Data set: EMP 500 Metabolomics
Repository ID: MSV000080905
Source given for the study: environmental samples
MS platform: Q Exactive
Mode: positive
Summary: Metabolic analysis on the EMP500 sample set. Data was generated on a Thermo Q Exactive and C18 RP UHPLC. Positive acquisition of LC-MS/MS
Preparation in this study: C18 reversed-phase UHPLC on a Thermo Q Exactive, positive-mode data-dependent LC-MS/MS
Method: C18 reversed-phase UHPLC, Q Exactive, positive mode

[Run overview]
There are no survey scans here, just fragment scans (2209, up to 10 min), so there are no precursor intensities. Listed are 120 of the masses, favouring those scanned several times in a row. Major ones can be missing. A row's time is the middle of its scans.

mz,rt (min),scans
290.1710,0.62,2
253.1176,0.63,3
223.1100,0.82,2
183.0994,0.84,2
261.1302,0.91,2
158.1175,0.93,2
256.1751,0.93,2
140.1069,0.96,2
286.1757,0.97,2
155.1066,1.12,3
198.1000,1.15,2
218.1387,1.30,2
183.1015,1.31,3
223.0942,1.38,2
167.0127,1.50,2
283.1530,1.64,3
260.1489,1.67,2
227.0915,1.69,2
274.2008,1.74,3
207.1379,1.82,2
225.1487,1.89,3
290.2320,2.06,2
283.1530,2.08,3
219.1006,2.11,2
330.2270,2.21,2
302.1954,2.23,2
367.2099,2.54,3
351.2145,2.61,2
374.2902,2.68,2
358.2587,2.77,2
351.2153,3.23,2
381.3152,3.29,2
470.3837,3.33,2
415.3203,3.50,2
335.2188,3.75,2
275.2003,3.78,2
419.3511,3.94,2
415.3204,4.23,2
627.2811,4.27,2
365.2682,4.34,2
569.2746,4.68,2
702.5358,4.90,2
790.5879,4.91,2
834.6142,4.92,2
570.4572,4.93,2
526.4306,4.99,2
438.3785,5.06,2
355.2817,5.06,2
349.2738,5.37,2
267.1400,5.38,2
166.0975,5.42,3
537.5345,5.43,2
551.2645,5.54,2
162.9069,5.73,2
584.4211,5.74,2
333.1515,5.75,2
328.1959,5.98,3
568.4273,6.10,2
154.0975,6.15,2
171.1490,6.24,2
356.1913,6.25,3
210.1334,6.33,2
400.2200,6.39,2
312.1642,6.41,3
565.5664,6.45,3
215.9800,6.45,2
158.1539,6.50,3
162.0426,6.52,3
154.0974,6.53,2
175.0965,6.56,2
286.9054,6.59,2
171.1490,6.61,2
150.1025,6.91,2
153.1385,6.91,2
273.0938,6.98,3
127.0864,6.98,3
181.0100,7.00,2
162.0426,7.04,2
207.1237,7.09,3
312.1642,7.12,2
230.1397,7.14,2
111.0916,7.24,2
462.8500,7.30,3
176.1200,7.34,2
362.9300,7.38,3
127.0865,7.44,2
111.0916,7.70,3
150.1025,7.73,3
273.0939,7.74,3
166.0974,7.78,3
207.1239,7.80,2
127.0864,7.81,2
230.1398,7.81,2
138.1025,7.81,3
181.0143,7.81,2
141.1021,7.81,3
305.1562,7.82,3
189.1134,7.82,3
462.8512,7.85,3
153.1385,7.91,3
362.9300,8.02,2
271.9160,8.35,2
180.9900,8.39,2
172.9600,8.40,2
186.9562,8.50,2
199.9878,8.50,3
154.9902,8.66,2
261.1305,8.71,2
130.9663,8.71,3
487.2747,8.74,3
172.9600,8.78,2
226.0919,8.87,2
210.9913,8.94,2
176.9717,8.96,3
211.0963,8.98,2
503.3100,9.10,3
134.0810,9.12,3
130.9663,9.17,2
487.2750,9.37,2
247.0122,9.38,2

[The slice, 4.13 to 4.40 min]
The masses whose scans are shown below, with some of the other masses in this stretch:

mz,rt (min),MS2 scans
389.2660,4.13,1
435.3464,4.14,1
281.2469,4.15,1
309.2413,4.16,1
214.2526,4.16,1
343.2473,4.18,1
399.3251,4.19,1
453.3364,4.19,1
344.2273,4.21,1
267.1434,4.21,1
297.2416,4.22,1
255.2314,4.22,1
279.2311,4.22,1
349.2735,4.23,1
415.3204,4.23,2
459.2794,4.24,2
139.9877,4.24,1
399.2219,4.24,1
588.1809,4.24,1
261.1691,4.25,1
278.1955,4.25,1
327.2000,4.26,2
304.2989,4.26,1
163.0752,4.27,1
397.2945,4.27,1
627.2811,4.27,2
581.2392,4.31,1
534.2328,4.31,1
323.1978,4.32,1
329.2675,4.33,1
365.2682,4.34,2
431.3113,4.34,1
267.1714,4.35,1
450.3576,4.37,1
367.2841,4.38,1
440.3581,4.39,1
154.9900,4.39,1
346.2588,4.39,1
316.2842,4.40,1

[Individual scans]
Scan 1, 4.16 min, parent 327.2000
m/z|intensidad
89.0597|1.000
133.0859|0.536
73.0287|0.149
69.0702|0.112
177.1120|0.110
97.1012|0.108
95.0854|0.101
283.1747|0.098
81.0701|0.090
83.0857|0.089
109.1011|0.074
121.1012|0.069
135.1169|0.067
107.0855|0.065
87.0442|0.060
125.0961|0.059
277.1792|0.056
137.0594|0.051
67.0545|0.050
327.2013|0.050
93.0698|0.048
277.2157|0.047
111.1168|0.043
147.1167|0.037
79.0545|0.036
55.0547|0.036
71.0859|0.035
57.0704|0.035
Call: [M+H]+ of C14H30O8; best candidate, uncertain: heptaethylene glycol, OCCOCCOCCOCCOCCOCCOCCO. (p = 0.68).
Chance of each structure for C14H30O8 [M+H]+: heptaethylene glycol, OCCOCCOCCOCCOCCOCCOCCO: 68% | none of these: 32%

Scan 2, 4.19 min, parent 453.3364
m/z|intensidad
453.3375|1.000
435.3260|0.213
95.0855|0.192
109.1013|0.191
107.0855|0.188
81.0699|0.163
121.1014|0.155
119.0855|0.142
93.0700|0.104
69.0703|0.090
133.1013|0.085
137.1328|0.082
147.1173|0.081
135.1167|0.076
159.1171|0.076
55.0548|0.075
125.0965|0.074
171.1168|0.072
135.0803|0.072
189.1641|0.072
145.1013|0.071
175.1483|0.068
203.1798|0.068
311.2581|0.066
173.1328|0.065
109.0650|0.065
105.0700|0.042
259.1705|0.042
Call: The ion is C30H45O3+. (p = 1.00)

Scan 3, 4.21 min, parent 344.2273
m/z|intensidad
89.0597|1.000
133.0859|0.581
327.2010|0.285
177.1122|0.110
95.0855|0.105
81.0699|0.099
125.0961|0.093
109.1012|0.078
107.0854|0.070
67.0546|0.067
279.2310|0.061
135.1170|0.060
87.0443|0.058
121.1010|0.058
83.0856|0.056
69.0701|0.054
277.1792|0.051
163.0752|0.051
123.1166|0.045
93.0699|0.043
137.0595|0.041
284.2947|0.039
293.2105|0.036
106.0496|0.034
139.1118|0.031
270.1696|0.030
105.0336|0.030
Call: Losses from the precursor: NH3 to 327.2010. [M+NH4]+ of C14H30O8; best candidate, uncertain: heptaethylene glycol, OCCOCCOCCOCCOCCOCCOCCO. (p = 0.63).
Chance of each structure for C14H30O8 [M+NH4]+: heptaethylene glycol, OCCOCCOCCOCCOCCOCCOCCO: 63% | none of these: 37%

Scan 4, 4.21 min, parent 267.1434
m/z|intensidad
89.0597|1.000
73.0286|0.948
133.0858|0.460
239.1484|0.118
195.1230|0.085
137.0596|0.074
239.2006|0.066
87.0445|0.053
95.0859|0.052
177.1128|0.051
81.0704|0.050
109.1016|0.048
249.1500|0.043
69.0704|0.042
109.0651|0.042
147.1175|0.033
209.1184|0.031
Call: Likely formula C11H22O7 ([M+H]+, ion C11H23O7+). (p = 0.97).
Chance of each structure for C11H22O7 [M+H]+: O=COCCOCCOCCOCCOCCO (in silico): 22% | none of these: 78%

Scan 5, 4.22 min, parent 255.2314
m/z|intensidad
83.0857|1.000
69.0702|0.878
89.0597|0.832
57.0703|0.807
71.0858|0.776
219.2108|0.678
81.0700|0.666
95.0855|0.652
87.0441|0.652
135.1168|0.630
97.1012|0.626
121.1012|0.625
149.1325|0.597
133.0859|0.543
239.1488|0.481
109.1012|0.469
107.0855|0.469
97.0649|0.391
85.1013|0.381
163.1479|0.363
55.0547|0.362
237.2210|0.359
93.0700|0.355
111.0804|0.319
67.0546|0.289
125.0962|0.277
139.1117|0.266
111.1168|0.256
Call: Peaks explained: 83.0857 C6H11+, 71.0858 C5H11+, 69.0702 C5H9+, 57.0703 C4H9+. The ion is C16H31O2+. (p = 1.00) Likely class: Fatty Acyls.

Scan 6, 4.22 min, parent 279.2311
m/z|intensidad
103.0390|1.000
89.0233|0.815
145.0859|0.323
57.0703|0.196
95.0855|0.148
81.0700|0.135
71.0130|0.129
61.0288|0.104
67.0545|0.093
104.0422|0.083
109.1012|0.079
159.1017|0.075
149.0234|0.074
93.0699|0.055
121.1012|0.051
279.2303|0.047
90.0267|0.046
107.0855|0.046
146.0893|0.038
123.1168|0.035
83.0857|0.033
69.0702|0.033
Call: The ion is C18H31O2+. Much of the strong signal is not assigned to this ion.

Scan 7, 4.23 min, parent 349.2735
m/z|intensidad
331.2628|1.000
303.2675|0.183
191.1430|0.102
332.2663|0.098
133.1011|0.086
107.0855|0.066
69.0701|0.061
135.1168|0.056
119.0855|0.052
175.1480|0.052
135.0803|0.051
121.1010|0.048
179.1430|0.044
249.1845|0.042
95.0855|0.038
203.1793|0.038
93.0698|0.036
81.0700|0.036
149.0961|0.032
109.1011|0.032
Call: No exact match. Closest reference: Prostaglandin A1, CCCCCC(O)C=CC1C=CC(=O)C1CCCCCCC(=O)O ([M+H-H2O]+ 319.2268), shifted by +30.0470 (+C2H6). That gives C22H37O3+. The scaffold is a hypothesis.

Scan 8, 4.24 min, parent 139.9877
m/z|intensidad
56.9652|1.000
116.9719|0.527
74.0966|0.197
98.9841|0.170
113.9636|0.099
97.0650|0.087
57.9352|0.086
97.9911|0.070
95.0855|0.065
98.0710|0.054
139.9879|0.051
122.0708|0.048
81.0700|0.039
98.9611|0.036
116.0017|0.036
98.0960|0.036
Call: Likely inorganic or metal-containing ion. A better scan would help confirm this. (p = 0.78)

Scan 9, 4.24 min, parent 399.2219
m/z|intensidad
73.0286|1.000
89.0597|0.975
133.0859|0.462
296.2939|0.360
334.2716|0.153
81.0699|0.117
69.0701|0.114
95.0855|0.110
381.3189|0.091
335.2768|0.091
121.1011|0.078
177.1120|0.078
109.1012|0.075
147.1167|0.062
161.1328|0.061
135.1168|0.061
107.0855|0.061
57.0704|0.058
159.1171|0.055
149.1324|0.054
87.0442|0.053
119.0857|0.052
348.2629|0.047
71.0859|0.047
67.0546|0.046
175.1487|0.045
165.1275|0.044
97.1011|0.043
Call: Likely formula C17H34O10 ([M+H]+, ion C17H35O10+). A better scan would help confirm this. (p = 0.85).
Chance of each structure for C17H34O10 [M+H]+: O=COCCOCCOCCOCCOCCOCCOCCOCCO (in silico): 13% | O=C(O)CCOCCOCCOCCOCCOCCOCCOCCO: 12% | none of these: 75%

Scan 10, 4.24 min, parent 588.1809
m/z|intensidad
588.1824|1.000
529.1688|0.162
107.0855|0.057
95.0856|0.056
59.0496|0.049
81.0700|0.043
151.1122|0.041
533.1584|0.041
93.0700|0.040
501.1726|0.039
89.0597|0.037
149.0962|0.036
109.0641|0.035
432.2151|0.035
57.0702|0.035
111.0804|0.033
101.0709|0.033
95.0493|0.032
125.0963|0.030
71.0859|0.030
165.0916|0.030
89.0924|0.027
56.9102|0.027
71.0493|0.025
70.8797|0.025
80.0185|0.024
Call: Small ions: 151.1122 C10H15O+, 107.0855 C8H11+, 95.0856 C7H11+, 81.0700 C6H9+, 59.0496 C3H7O+.

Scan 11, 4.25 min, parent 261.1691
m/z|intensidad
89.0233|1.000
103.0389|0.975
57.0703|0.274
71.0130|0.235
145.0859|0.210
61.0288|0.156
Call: Likely formula C13H24O5 ([M+H]+, ion C13H25O5+). (p = 0.83)

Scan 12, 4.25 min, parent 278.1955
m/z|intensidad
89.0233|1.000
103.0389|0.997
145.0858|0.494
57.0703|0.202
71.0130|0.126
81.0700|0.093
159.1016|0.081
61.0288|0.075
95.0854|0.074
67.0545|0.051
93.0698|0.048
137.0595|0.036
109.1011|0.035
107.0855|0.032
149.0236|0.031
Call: Appears at about the same time as scan 11, and the two masses fit one molecule, C13H24O5, as [M+H]+ there and [M+NH4]+ here. The ion is then C13H28NO5+.

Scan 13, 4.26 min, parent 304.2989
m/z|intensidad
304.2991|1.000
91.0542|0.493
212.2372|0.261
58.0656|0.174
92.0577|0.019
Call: Peaks explained: 212.2372 C14H30N+, 91.0542 C7H7+, 58.0656 C3H8N+. Likely Benzododecinium, CCCCCCCCCCCC[N+](C)(C)Cc1ccccc1 or a close isomer (C21H38N, [M]+). (p = 0.70) Likely class: Benzene and substituted derivatives.

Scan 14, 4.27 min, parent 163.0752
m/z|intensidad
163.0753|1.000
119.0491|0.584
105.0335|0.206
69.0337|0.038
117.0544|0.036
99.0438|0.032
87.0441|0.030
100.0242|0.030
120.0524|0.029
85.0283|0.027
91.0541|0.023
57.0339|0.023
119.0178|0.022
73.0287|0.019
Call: The ion is C10H11O2+. (p = 1.00)

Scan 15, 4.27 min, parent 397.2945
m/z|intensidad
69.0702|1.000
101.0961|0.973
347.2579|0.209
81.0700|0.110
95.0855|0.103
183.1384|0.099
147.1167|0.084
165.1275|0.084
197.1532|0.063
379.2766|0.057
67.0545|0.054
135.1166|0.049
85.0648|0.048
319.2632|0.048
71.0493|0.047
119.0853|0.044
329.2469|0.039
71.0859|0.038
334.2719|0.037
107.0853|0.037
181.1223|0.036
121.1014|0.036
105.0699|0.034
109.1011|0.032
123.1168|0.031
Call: Likely formula C23H40O5 ([M+H]+, ion C23H41O5+). (p = 0.80)

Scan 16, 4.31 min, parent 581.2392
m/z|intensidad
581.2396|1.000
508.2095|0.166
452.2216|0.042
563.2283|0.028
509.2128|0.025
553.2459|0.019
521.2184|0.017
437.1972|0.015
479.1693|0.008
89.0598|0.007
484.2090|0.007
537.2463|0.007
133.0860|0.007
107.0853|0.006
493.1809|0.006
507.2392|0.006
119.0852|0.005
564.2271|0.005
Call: Losses from the precursor: H2O to 563.2283, CO to 553.2459, C2H4O2 to 521.2184. Best ion formula, uncertain: C33H33N4O6+. (p = 0.79).
Chance of each structure for C33H32N4O6 [M+H]+: CCC1=C(C)c2cc3nc(cc4[nH]c(c5c6[nH]c(cc1n2)c(C)c6C(=O)OC5=O)C(CCC(=O)O)C4C)C(C)=C3C(C)=O: 33% | CCC1=C(C)c2cc3nc(cc4[nH]c(c5c6[nH]c(cc1n2)c(C)c6OC(=O)C5=O)C(CCC(=O)O)C4C)C(C)=C3C1CO1 (in silico): 9% | none of these: 58%

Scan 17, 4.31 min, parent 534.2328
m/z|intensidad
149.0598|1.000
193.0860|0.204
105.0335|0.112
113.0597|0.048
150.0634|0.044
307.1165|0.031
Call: Fragments: 193.0860 C11H13O3+, 149.0598 C9H9O2+. Likely formula C27H32O10 ([M+NH4]+, ion C27H36NO10+). (p = 0.97).
Chance of each structure for C27H32O10 [M+NH4]+: O=C(CCCC(=O)OCCOCCOC(=O)c1ccccc1)OCCOCCOC(=O)c1ccccc1 (in silico): 20% | none of these: 80%

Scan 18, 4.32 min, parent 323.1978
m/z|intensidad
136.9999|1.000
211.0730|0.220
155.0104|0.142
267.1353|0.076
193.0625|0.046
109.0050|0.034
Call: Fragments: 211.0730 C7H16O5P+, 155.0104 C3H8O5P+, 136.9999 C3H6O4P+. [M+H]+ of C15H31O5P, probably butyl 3-dibutoxyphosphorylpropanoate, CCCCOC(=O)CCP(=O)(OCCCC)OCCCC. (p = 0.73).
Chance of each structure for C15H31O5P [M+H]+: butyl 3-dibutoxyphosphorylpropanoate, CCCCOC(=O)CCP(=O)(OCCCC)OCCCC: 73% | none of these: 27%

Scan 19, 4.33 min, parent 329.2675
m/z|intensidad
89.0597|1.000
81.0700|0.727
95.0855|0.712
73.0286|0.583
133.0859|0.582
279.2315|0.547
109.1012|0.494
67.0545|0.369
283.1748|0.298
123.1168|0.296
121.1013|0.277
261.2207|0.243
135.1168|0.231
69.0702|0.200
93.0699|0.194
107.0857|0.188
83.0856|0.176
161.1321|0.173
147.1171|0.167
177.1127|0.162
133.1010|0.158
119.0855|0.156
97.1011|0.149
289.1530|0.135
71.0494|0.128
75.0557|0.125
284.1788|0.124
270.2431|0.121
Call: Fragments: 279.2315 C18H31O2+, 109.1012 C8H13+, 95.0855 C7H11+, 81.0700 C6H9+, 73.0286 C3H5O2+, 67.0545 C5H7+. Likely formula C19H36O4 ([M+H]+, ion C19H37O4+). (p = 0.93)

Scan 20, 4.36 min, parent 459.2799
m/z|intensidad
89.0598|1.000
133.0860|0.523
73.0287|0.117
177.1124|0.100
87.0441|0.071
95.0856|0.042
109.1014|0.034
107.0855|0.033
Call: [M+H]+ of C20H42O11; best candidate, uncertain: decaethylene glycol, OCCOCCOCCOCCOCCOCCOCCOCCOCCOCCO. (p = 0.66).
Chance of each structure for C20H42O11 [M+H]+: decaethylene glycol, OCCOCCOCCOCCOCCOCCOCCOCCOCCOCCO: 66% | none of these: 34%

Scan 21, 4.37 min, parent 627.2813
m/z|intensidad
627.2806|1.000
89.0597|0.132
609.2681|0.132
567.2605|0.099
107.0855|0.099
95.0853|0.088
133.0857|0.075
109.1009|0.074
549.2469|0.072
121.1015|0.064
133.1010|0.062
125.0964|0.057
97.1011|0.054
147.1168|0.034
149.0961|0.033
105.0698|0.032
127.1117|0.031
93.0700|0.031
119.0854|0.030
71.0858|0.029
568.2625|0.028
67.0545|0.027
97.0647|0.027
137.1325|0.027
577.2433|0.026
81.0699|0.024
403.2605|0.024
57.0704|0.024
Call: Losses from the precursor: C2H4O2 to 567.2605. Best ion formula, uncertain: C35H39N4O7+. A better scan would help confirm this. (p = 0.75)

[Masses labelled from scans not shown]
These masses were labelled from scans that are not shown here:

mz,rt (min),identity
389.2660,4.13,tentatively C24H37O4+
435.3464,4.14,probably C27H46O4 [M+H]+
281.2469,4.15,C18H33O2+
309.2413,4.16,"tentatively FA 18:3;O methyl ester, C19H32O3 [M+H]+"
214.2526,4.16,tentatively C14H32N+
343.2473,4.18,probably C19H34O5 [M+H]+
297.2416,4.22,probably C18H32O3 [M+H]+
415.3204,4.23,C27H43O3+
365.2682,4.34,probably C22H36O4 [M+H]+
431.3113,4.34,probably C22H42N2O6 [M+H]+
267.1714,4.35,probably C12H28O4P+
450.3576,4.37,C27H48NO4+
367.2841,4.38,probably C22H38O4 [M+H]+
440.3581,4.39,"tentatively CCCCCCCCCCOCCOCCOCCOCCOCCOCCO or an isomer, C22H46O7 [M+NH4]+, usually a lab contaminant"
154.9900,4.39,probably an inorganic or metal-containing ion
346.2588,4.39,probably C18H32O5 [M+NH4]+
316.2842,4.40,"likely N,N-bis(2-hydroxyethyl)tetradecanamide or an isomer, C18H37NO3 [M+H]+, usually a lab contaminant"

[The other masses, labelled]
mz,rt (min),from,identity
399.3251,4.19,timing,probably [M+H-2H2O]+ of the molecule that gives 435.3464 (C27H46O4)
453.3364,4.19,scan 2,C30H45O3+
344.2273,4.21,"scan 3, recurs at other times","tentatively heptaethylene glycol, C14H30O8 [M+NH4]+, usually a lab contaminant (perhaps background, or a peak's tail)"
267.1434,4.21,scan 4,probably C11H22O7 [M+H]+
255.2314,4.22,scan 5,C16H31O2+
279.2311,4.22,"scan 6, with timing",probably [M+H-H2O]+ of the molecule that gives 297.2416 (C18H32O3)
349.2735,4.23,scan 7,C22H37O3+
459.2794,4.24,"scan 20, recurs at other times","tentatively decaethylene glycol, C20H42O11 [M+H]+, usually a lab contaminant (perhaps background, or a peak's tail)"
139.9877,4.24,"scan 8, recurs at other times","probably an inorganic or metal-containing ion (perhaps background, or a peak's tail)"
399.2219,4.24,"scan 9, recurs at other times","probably C17H34O10 [M+H]+ (perhaps background, or a peak's tail)"
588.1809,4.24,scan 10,unassigned
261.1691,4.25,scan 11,probably C13H24O5 [M+H]+
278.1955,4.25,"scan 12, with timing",probably [M+NH4]+ of the molecule that gives 261.1691 (C13H24O5)
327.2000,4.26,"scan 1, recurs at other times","tentatively heptaethylene glycol, C14H30O8 [M+H]+, usually a lab contaminant (perhaps background, or a peak's tail)"
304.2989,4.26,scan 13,"likely Benzododecinium or an isomer, C21H38N [M]+, usually a lab contaminant"
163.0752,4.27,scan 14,C10H11O2+
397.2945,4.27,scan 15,probably C23H40O5 [M+H]+
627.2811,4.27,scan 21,tentatively C35H39N4O7+
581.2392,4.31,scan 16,tentatively C33H33N4O6+
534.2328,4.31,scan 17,probably C27H32O10 [M+NH4]+
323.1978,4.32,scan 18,"likely butyl 3-dibutoxyphosphorylpropanoate, C15H31O5P [M+H]+, usually a lab contaminant"
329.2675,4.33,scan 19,probably C19H36O4 [M+H]+

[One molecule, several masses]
- At 4.14 min, 2 masses probably come from one molecule, C27H46O4: 435.3464 [M+H]+ and 399.3251 [M+H-2H2O]+.
- At 4.22 min, 2 masses probably come from one molecule, C18H32O3: 297.2416 [M+H]+ and 279.2311 [M+H-H2O]+.
- At 4.25 min, 2 masses probably come from one molecule, C13H24O5: 261.1691 [M+H]+ and 278.1955 [M+NH4]+.